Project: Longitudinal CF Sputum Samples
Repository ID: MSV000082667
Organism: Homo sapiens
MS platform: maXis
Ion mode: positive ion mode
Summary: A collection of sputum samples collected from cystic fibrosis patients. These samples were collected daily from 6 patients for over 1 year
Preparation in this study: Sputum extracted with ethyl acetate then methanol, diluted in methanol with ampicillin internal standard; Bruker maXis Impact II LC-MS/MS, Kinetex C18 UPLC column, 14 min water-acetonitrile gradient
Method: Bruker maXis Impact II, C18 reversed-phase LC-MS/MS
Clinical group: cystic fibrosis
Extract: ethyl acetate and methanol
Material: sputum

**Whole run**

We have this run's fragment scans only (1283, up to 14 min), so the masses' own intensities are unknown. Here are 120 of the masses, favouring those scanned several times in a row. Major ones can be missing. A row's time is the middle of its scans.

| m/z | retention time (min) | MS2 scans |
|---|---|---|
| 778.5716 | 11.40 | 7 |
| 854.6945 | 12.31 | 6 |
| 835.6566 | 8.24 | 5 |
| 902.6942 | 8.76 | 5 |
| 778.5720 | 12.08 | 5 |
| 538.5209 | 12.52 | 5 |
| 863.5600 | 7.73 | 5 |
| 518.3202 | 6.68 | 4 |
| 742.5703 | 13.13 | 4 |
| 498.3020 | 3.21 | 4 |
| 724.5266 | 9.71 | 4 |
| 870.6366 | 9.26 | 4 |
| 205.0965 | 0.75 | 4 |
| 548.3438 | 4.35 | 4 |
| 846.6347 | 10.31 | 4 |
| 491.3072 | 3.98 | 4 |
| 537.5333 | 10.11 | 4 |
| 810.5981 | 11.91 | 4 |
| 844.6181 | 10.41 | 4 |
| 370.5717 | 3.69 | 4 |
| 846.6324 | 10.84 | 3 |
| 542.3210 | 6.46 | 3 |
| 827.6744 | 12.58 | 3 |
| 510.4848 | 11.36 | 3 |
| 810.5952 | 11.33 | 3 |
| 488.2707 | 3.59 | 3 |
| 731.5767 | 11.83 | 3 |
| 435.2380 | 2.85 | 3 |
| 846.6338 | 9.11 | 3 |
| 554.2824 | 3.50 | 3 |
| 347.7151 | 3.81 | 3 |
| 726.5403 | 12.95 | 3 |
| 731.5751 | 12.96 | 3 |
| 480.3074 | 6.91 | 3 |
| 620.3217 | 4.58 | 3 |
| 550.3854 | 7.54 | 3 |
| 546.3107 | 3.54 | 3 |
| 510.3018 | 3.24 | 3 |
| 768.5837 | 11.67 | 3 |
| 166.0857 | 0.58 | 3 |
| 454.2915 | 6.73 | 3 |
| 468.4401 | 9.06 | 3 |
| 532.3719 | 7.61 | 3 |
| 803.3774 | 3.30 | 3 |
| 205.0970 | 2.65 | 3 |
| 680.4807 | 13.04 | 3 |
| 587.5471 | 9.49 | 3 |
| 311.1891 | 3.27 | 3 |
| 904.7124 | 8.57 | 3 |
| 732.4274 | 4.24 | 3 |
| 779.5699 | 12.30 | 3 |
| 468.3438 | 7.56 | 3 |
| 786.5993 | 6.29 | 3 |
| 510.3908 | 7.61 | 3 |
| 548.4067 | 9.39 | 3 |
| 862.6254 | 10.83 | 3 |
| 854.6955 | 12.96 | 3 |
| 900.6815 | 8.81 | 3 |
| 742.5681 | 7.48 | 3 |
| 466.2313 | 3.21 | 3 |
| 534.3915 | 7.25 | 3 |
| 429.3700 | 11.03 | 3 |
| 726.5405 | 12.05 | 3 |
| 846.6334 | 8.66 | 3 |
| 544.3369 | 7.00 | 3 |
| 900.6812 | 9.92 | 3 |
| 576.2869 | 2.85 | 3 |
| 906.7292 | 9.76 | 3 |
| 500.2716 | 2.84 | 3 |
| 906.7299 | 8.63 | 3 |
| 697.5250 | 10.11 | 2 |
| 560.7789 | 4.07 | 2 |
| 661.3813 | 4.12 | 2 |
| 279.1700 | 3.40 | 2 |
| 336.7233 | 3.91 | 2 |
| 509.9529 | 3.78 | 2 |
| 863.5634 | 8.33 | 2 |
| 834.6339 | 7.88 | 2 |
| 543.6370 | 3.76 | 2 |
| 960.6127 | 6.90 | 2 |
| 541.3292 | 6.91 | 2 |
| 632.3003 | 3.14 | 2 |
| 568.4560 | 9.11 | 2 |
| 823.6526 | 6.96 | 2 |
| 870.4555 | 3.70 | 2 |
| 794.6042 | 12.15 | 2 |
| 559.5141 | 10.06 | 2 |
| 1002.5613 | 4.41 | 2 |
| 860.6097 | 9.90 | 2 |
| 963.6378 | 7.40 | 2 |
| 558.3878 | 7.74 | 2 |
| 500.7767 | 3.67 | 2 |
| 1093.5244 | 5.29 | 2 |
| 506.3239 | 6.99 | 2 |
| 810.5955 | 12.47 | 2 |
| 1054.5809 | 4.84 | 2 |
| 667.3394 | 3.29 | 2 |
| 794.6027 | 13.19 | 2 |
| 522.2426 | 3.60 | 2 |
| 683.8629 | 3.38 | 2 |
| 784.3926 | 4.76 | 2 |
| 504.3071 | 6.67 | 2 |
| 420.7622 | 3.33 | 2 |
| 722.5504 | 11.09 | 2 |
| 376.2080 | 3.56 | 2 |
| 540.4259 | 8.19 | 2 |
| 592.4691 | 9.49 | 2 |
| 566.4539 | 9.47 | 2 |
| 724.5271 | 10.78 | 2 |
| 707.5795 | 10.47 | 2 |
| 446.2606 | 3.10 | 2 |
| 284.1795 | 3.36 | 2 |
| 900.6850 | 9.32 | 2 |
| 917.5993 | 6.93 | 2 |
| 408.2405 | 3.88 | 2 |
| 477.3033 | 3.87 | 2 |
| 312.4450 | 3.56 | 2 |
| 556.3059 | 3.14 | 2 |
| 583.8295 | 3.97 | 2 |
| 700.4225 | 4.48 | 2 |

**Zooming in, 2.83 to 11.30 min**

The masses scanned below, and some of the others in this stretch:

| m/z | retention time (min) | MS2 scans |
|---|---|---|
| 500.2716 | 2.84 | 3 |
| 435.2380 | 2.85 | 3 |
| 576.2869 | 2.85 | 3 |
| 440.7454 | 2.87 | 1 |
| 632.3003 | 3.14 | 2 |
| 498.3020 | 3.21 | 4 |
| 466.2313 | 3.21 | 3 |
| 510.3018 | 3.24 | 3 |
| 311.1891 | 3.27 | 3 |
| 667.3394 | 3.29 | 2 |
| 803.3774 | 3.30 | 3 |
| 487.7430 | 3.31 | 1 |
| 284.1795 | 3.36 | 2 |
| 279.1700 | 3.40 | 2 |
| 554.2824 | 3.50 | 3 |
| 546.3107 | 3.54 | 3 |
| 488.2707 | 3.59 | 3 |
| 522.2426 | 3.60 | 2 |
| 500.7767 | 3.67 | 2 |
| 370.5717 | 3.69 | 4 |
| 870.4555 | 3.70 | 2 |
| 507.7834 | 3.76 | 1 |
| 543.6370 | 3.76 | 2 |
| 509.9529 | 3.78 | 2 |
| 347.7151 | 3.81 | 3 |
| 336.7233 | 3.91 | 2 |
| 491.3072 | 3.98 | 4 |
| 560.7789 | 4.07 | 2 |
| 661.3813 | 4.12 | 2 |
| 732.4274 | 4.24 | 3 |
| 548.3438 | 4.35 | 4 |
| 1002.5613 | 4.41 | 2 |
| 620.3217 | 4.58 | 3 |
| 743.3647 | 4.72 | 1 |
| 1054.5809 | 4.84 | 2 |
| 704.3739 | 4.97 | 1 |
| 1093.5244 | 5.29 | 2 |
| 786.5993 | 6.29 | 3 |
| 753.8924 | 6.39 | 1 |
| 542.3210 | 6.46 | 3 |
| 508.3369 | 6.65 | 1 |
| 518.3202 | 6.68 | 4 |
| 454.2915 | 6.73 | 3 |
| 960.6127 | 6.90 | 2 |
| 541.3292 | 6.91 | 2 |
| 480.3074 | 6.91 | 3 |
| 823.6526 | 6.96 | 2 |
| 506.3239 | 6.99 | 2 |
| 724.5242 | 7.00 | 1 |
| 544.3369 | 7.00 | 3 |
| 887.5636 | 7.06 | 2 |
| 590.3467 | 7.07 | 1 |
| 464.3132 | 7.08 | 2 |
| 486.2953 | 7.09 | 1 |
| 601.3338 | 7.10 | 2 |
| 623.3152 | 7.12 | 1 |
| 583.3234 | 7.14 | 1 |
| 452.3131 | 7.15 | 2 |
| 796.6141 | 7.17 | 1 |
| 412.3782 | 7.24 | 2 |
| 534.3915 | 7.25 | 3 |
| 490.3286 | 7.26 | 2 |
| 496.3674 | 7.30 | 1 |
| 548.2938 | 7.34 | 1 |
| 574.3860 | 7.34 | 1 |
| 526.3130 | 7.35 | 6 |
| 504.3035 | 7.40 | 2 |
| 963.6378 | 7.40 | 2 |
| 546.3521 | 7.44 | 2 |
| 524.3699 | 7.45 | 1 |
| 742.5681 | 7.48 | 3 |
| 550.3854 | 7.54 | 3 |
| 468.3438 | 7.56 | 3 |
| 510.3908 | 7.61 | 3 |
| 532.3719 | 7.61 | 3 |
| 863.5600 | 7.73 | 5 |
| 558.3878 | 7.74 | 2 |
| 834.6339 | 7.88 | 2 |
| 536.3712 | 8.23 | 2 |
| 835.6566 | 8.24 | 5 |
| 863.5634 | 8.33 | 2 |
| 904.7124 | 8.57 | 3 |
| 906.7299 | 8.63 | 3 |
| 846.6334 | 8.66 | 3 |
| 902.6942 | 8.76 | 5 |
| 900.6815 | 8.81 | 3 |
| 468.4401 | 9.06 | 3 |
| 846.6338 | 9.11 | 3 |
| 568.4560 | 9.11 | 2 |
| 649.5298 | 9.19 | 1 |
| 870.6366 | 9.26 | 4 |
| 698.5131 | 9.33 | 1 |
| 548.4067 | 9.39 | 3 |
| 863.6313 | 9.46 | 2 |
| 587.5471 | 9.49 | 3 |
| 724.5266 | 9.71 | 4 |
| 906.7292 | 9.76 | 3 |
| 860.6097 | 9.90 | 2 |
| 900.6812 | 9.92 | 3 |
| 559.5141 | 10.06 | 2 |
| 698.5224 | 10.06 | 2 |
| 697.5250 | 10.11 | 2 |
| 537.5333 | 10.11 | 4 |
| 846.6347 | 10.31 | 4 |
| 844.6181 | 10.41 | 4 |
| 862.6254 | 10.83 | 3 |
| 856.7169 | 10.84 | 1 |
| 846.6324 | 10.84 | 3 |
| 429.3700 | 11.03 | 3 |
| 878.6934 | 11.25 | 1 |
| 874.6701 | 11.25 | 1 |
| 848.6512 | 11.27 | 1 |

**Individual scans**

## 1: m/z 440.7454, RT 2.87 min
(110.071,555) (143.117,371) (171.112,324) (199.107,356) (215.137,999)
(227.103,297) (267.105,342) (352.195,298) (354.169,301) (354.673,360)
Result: Fragments with one fitting formula: 143.117 C7H15N2O+, 110.071 C5H8N3+. Often a marker: 110.071 (histidine immonium); isomers are possible.

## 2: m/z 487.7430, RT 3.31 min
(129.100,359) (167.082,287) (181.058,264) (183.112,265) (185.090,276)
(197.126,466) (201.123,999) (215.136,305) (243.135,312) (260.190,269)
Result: No annotation.

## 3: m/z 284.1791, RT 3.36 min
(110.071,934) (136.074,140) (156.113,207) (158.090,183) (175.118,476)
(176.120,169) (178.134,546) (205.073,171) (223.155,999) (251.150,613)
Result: Fragments with one fitting formula: 110.071 C5H8N3+. Often a marker: 110.071 (histidine immonium); isomers are possible.

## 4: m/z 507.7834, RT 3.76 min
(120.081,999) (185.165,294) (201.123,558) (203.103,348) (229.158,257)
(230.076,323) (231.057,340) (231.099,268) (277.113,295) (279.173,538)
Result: Fragments with one fitting formula: 120.081 C8H10N+. Often a marker: 120.081 (phenylalanine immonium); isomers are possible.

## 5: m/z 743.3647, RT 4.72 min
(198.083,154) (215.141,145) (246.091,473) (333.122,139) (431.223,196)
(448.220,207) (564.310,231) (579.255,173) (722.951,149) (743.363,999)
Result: Best formula C40H45F3N8O3 as [M+H]+; not identified further.

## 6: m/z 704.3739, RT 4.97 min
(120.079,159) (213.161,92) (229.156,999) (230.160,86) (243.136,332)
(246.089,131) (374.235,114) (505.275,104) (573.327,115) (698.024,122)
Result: Fragments with one fitting formula: 120.079 C8H10N+. Often a marker: 120.079 (phenylalanine immonium); isomers are possible.

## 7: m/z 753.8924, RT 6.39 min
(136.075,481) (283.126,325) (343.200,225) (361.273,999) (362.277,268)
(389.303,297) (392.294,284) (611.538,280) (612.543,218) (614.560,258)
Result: Unknown.

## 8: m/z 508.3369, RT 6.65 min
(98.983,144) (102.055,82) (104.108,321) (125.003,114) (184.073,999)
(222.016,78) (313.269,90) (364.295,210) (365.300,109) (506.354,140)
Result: Likely the lipid LPC 17:1 (C25H50NO7P, [M+H]+). Confidence 0.75.
Assigned peaks:
- m/z 364.295 C19H43NO3P+
- m/z 222.016 C6H9NO6P+
- m/z 102.055 C4H8NO2+
- m/z 98.983 H4O4P+

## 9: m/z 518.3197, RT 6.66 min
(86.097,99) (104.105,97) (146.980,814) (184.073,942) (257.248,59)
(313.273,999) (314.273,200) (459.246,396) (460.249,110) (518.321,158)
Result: Composition C24H50NNaO7P+; not identified further. Confidence 1.00. Likely class: Glycerophospholipids.
Assigned peaks:
- m/z 518.321 C24H50NNaO7P+ precursor
- m/z 459.246 C21H41NaO7P+ (C3H9N lost)
- m/z 313.273 C19H37O3+
- m/z 146.980 C2H5NaO4P+

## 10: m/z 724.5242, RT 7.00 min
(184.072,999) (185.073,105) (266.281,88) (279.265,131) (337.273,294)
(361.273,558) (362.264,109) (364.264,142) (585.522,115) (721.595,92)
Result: Composition C39H76NNaO7P+; not identified further. Another ion of the same compound would help confirm this. Confidence 0.97.
Assigned peaks:
- m/z 362.264 C20H37NNaO3+
- m/z 361.273 C23H37O3+
- m/z 337.273 C21H37O3+
- m/z 279.265 C17H36NaO+

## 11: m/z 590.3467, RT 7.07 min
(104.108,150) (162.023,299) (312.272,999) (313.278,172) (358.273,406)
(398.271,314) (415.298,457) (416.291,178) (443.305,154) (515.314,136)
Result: Ion C28H52N3O8S+, likely [M+H]+ of C28H51N3O8S; structure open. Confidence 0.87.
Assigned peaks:
- m/z 515.314 C26H47N2O6S+ (C2H5NO2 lost)
- m/z 443.305 C27H43N2OS+
- m/z 416.291 C21H42N3O3S+
- m/z 415.298 C22H43N2O3S+
- m/z 358.273 C23H36NO2+
- m/z 162.023 C8H6N2S+•

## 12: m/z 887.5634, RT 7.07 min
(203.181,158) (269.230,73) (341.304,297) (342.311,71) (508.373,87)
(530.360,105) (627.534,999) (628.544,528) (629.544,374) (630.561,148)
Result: Composition C47H84O13P+; not identified further.

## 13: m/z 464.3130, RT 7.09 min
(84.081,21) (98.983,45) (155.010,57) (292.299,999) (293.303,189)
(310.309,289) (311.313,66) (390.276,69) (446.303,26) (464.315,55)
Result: LPE O-18:2, C23H46NO6P, [M+H]+ (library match).
Assigned peaks:
- m/z 464.315 C23H47NO6P+ precursor
- m/z 390.276 C20H41NO4P+ (C3H6O2 lost)
- m/z 310.309 C20H40NO+
- m/z 292.299 C20H38N+
- m/z 155.010 C3H8O5P+

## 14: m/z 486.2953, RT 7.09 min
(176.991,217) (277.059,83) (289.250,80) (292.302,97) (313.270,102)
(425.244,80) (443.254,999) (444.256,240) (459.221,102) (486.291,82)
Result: Elutes with scan 13, and together they fit one molecule, C23H46NO6P, as [M+H]+ there and [M+Na]+ here. That would make the ion C23H46NNaO6P+.

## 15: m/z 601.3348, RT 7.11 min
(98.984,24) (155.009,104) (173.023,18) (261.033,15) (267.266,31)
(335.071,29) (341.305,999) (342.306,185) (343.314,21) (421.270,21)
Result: Tentatively the lipid LPI 18:0 (C27H53O12P, [M+H]+). Confidence 0.70.
Assigned peaks:
- m/z 341.305 C21H41O3+
- m/z 155.009 C3H8O5P+

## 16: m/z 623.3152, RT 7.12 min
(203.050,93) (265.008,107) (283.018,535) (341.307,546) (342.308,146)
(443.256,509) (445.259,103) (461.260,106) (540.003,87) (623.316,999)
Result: Appears at about the same time as scan 15, and together they fit one molecule, C27H53O12P, as [M+H]+ there and [M+Na]+ here. So this ion is probably C27H53NaO12P+.

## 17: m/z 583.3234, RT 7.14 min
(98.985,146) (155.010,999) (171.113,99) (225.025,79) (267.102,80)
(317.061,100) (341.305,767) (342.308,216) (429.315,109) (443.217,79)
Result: Comes out with scan 15, and together they fit one molecule, C27H53O12P, as [M+H]+ there and [M+H-H2O]+ here. The ion is then C27H52O11P+.
Assigned peaks:
- m/z 317.061 C9H18O10P+
- m/z 155.010 C3H8O5P+
- m/z 98.985 H4O4P+

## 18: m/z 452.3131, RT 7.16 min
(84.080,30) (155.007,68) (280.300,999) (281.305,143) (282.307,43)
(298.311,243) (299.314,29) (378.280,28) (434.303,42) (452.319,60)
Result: Tentative composition C22H47NO6P+. A better scan would help confirm this.

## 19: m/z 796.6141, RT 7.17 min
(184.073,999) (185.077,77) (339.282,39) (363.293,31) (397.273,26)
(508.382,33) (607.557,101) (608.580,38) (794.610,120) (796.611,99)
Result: Tentative composition C44H88NNaO7P+. Another ion of the same compound would help confirm this. Confidence 0.58.

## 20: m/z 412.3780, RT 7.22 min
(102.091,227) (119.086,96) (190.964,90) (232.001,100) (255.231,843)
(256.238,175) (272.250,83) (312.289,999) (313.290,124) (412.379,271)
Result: Tentative composition C25H50NO3+. A better scan would help confirm this. Confidence 0.88.
Assigned peaks:
- m/z 412.379 C25H50NO3+ precursor
- m/z 312.289 C19H38NO2+
- m/z 255.231 C16H31O2+
- m/z 119.086 C9H11+
- m/z 102.091 C5H12NO+

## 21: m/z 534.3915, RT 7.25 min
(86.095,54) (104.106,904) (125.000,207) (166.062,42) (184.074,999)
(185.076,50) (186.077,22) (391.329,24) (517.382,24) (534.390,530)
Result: Composition C28H57NO6P+; not identified further. A better scan would help confirm this.

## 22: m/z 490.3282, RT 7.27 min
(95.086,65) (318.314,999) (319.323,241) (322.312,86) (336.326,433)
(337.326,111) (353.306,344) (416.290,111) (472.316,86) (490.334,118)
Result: Ion C25H49NO6P+, likely [M+H]+ of C25H48NO6P; structure open. Confidence 0.83. Likely class: Glycerophospholipids.
Ranked candidates for C25H48NO6P [M+H]+:
- 0.06 CCC=CCC=CCC=CCCCCCCCCCCNCCOP(=O)(O)OCC(O)CO (in silico)
- 0.04 CCCCCCCCC=CCCCCCCCCC#COCC(O)COP(=O)(O)OCCN
- 0.90 none of these
Assigned peaks:
- m/z 472.316 C25H47NO5P+ (H2O lost)
- m/z 416.290 C22H43NO4P+ (C3H6O2 lost)
- m/z 336.326 C22H42NO+
- m/z 318.314 C22H40N+
- m/z 95.086 C7H11+

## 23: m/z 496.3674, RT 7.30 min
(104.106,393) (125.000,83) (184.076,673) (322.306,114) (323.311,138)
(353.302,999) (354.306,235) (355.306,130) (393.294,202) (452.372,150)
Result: Fragments with one fitting formula: 104.106 C5H14NO+. Often a marker: 104.106 (choline); isomers are possible.

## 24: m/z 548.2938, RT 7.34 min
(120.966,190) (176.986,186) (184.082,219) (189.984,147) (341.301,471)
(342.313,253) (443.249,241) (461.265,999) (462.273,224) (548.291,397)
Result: Composition C24H48NNaO9P+; not identified further. A better scan would help confirm this.

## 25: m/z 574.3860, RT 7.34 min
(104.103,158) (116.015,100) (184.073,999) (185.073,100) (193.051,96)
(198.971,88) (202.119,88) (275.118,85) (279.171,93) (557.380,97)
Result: Likely the lipid LPC 22:3 or its isomer PC O-22:3 (C30H56NO7P, [M+H]+). Confidence 0.77.
Assigned peaks:
- m/z 279.171 C13H28O4P+

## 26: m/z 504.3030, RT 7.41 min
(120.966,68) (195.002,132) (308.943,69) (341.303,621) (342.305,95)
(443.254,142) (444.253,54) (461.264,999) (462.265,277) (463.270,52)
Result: Likely the lipid LPE 18:0 (C23H48NO7P, [M+Na]+). A better scan would help confirm this. Confidence 0.75.
Assigned peaks:
- m/z 461.264 C21H43NaO7P+ (C2H5N lost)
- m/z 341.303 C21H41O3+
- m/z 195.002 C3H9NaO6P+

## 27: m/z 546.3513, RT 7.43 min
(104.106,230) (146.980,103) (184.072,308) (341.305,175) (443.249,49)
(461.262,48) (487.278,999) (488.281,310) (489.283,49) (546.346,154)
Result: Tentatively the lipid LPC 18:0 (C26H54NO7P, [M+Na]+). Confidence 0.53.
Assigned peaks:
- m/z 546.346 C26H54NNaO7P+ precursor
- m/z 487.278 C23H45NaO7P+ (C3H9N lost)
- m/z 461.262 C21H43NaO7P+ (C5H11N lost)
- m/z 443.249 C21H41NaO6P+
- m/z 341.305 C21H41O3+
- m/z 104.106 C5H14NO+

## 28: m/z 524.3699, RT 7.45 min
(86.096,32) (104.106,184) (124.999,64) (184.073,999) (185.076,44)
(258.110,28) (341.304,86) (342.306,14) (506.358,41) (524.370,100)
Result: Appears at about the same time as scan 27, and together they fit one molecule, C26H54NO7P, as [M+Na]+ there and [M+H]+ here. [M+H]+ of LPC 18:0, C26H54NO7P (rule-based lipid annotation).
Assigned peaks:
- m/z 524.370 C26H55NO7P+ precursor
- m/z 506.358 C26H53NO6P+ (H2O lost)
- m/z 341.304 C21H41O3+
- m/z 124.999 C2H6O4P+
- m/z 104.106 C5H14NO+

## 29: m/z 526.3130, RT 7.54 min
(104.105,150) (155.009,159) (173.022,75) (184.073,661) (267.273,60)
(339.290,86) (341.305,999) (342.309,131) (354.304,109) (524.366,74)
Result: Tentatively the lipid LPS 18:0 (C24H48NO9P, [M+H]+). A better scan would help confirm this. Confidence 0.61.
Assigned peaks:
- m/z 341.305 C21H41O3+
- m/z 155.009 C3H8O5P+

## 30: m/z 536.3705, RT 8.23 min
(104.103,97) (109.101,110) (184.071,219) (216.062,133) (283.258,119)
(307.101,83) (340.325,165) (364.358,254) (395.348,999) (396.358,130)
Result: Composition C27H55NO7P+; not identified further. Confidence 1.00. Likely class: Glycerophospholipids.
Assigned peaks:
- m/z 395.348 C25H47O3+
- m/z 216.062 C5H15NO6P+
- m/z 109.101 C8H13+

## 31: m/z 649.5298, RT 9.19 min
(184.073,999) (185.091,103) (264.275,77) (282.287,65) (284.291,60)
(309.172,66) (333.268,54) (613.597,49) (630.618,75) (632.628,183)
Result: SM 30:0;O2, C35H73N2O6P, [M+H]+; sphingomyelin by its class-specific fragments. Sum composition; the individual chains are not resolved.
Assigned peaks:
- m/z 185.091 C8H13N2O3+

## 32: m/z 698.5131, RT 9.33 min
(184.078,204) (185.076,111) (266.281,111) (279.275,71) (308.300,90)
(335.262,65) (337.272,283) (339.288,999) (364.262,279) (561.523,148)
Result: Ion C39H73NO7P+, likely [M+H]+ of C39H72NO7P; structure open. Confidence 0.86.
Assigned peaks:
- m/z 561.523 C37H69O3+
- m/z 364.262 C25H34NO+
- m/z 339.288 C21H39O3+
- m/z 337.272 C21H37O3+

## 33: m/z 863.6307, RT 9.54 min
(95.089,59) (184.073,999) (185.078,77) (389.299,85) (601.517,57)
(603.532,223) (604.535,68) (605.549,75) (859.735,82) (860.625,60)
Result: Tentatively the lipid PC 42:6 (C50H88NO8P, [M+H]+). The selected precursor is its M+1 isotope peak. Confidence 0.58.

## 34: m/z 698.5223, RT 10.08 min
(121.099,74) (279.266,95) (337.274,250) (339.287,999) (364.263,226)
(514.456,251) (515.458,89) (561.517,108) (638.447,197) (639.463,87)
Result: Unassigned.

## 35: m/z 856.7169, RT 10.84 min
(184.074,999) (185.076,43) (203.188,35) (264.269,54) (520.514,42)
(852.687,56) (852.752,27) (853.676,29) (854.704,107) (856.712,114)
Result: Tentative composition C50H99NO7P+. A better scan would help confirm this.

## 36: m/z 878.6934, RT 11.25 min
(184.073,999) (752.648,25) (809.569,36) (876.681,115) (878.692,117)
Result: Ion C52H97NO7P+, likely [M+H]+ of C52H96NO7P; structure open. Confidence 0.98.

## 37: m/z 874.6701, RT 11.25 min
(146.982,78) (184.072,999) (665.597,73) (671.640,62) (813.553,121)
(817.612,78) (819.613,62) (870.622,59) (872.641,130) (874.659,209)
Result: Likely the lipid PC O-44:7 (C52H92NO7P, [M+H]+). A better scan would help confirm this. Confidence 0.72.

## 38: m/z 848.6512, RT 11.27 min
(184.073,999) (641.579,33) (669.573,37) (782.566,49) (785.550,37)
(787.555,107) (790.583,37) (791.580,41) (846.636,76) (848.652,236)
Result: Ion C50H91NO7P+, likely [M+H]+ of C50H90NO7P; structure open. A better scan would help confirm this. Confidence 0.82.

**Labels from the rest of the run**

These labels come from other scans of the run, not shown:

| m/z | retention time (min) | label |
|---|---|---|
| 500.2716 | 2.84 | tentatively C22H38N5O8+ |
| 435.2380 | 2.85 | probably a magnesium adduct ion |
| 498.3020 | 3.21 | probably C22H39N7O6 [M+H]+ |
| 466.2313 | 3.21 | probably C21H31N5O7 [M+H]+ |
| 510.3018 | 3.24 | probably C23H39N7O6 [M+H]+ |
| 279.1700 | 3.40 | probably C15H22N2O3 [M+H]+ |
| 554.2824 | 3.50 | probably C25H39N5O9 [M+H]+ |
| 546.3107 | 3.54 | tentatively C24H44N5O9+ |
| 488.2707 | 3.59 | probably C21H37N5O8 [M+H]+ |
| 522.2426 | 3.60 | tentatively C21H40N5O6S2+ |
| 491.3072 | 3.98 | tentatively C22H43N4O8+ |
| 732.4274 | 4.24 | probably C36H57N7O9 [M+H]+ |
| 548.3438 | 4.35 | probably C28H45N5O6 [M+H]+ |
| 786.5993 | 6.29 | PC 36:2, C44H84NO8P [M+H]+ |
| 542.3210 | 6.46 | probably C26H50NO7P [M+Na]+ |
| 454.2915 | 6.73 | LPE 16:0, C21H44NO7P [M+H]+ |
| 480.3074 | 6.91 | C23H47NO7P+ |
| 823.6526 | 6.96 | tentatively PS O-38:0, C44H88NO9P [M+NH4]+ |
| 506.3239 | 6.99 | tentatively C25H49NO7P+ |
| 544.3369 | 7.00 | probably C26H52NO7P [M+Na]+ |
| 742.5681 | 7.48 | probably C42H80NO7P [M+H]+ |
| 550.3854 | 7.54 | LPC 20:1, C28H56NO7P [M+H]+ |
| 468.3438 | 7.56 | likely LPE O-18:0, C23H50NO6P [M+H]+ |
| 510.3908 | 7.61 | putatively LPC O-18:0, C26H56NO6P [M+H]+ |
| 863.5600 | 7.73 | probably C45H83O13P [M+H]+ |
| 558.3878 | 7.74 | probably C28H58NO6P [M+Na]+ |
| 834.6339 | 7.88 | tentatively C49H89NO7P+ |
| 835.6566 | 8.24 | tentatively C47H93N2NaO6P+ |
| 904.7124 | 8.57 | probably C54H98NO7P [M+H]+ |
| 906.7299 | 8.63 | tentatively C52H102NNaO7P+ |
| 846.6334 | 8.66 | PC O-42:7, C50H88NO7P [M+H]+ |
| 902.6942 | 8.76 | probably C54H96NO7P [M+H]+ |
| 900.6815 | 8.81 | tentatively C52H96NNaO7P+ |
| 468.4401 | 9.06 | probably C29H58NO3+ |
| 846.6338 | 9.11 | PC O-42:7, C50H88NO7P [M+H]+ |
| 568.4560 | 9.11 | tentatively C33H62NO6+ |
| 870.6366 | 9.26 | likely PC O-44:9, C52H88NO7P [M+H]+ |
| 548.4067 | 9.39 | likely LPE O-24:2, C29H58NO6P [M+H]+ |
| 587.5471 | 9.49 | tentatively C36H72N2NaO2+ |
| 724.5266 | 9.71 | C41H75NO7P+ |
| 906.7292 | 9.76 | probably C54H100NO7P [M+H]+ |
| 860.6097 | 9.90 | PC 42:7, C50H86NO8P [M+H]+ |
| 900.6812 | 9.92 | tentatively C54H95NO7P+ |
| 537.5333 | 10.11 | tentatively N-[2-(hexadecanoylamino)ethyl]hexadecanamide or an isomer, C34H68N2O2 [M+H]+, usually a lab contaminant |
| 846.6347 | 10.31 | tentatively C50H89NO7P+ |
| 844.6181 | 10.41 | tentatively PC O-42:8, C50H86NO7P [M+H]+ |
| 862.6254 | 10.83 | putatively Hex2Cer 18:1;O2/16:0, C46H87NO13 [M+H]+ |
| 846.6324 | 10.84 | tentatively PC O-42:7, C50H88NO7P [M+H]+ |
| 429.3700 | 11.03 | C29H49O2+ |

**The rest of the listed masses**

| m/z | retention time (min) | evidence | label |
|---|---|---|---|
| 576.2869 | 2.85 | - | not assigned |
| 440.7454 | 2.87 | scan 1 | not assigned |
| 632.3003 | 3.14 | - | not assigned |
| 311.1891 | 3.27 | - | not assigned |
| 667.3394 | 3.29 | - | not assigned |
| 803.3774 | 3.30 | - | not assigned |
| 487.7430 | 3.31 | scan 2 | not assigned |
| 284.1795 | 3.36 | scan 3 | not assigned |
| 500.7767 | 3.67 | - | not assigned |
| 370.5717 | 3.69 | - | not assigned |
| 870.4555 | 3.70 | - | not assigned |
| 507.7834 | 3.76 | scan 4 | not assigned |
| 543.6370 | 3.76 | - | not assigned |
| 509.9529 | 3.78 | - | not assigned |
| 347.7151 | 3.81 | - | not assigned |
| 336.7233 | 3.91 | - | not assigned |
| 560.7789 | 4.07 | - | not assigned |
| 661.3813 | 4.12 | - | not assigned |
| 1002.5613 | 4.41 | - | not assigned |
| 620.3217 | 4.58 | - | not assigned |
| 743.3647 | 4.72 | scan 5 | probably C40H45F3N8O3 [M+H]+ |
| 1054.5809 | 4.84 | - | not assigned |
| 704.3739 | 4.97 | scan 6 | not assigned |
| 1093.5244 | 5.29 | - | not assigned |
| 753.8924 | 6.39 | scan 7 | not assigned |
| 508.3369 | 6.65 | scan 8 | likely LPC 17:1, C25H50NO7P [M+H]+ |
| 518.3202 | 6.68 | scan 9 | C24H50NNaO7P+ |
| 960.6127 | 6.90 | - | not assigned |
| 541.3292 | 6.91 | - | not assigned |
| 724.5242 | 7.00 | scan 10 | probably C39H76NNaO7P+ |
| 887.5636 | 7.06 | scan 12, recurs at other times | probably C47H84O13P+ (perhaps background, or a peak's tail) |
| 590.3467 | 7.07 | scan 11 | probably C28H51N3O8S [M+H]+ |
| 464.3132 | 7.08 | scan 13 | putatively LPE O-18:2, C23H46NO6P [M+H]+ |
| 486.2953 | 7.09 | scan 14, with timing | probably [M+Na]+ of the molecule that gives 464.3132 (putatively LPE O-18:2) |
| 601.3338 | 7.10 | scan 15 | tentatively LPI 18:0, C27H53O12P [M+H]+ |
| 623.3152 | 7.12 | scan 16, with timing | probably [M+Na]+ of the molecule that gives 601.3338 (tentatively LPI 18:0) |
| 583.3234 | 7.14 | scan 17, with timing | probably [M+H-H2O]+ of the molecule that gives 601.3338 (tentatively LPI 18:0) |
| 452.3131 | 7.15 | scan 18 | tentatively C22H47NO6P+ |
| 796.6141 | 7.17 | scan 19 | tentatively C44H88NNaO7P+ |
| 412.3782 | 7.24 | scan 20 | tentatively C25H50NO3+ |
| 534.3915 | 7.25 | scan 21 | probably C28H57NO6P+ |
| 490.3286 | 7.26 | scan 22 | probably C25H48NO6P [M+H]+ |
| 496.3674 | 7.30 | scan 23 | not assigned |
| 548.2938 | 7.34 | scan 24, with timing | probably [M+Na]+ of the molecule that gives 526.3130 (tentatively LPS 18:0) |
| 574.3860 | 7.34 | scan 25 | likely LPC 22:3 or its isomer PC O-22:3, C30H56NO7P [M+H]+ |
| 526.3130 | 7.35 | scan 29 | tentatively LPS 18:0, C24H48NO9P [M+H]+ |
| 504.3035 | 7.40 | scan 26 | likely LPE 18:0, C23H48NO7P [M+Na]+ |
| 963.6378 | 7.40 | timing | probably [2M+H]+ of the molecule that gives 504.3035 (likely LPE 18:0) |
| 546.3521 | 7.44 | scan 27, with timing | probably [M+Na]+ of the molecule that gives 524.3699 (LPC 18:0) |
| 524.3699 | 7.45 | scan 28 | LPC 18:0, C26H54NO7P [M+H]+ |
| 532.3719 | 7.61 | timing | probably [M+Na]+ of the molecule that gives 510.3908 (putatively LPC O-18:0) |
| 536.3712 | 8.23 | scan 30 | C27H55NO7P+ |
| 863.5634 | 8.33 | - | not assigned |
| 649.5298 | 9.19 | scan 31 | SM 30:0;O2, C35H73N2O6P [M+H]+ |
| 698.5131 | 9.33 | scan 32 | probably C39H72NO7P [M+H]+ |
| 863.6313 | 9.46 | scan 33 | perhaps an isotope peak of C50H89NO8P+ |
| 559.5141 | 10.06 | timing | probably [M+Na]+ of the molecule that gives 537.5333 (tentatively N-[2-(hexadecanoylamino)ethyl]hexadecanamide or an isomer), usually a lab contaminant |
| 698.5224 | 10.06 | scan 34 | not assigned |
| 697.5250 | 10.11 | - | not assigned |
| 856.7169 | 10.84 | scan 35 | tentatively C50H99NO7P+ |
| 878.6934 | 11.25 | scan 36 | probably C52H96NO7P [M+H]+ |
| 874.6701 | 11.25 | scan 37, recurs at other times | likely PC O-44:7, C52H92NO7P [M+H]+ (perhaps background, or a peak's tail) |
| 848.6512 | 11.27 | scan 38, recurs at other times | probably C50H90NO7P [M+H]+ (perhaps background, or a peak's tail) |

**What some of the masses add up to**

- At 7.08 min, 2 masses probably come from one molecule, putatively LPE O-18:2 (C23H46NO6P): 464.3132 [M+H]+ and 486.2953 [M+Na]+.
- At 7.10 min, 3 masses probably come from one molecule, tentatively LPI 18:0 (C27H53O12P): 601.3338 [M+H]+, 623.3152 [M+Na]+ and 583.3234 [M+H-H2O]+.
- At 7.35 min, 2 masses probably come from one molecule, tentatively LPS 18:0 (C24H48NO9P): 526.3130 [M+H]+ and 548.2938 [M+Na]+.
- At 7.40 min, 2 masses probably come from one molecule, likely LPE 18:0 (C23H48NO7P): 504.3035 [M+Na]+ and 963.6378 [2M+H]+.
- At 7.45 min, 2 masses probably come from one molecule, LPC 18:0 (C26H54NO7P): 524.3699 [M+H]+ and 546.3521 [M+Na]+.
- At 7.61 min, 2 masses probably come from one molecule, putatively LPC O-18:0 (C26H56NO6P): 510.3908 [M+H]+ and 532.3719 [M+Na]+.
- At 10.11 min, 2 masses probably come from one molecule, tentatively N-[2-(hexadecanoylamino)ethyl]hexadecanamide or an isomer (C34H68N2O2), usually a lab contaminant: 537.5333 [M+H]+ and 559.5141 [M+Na]+.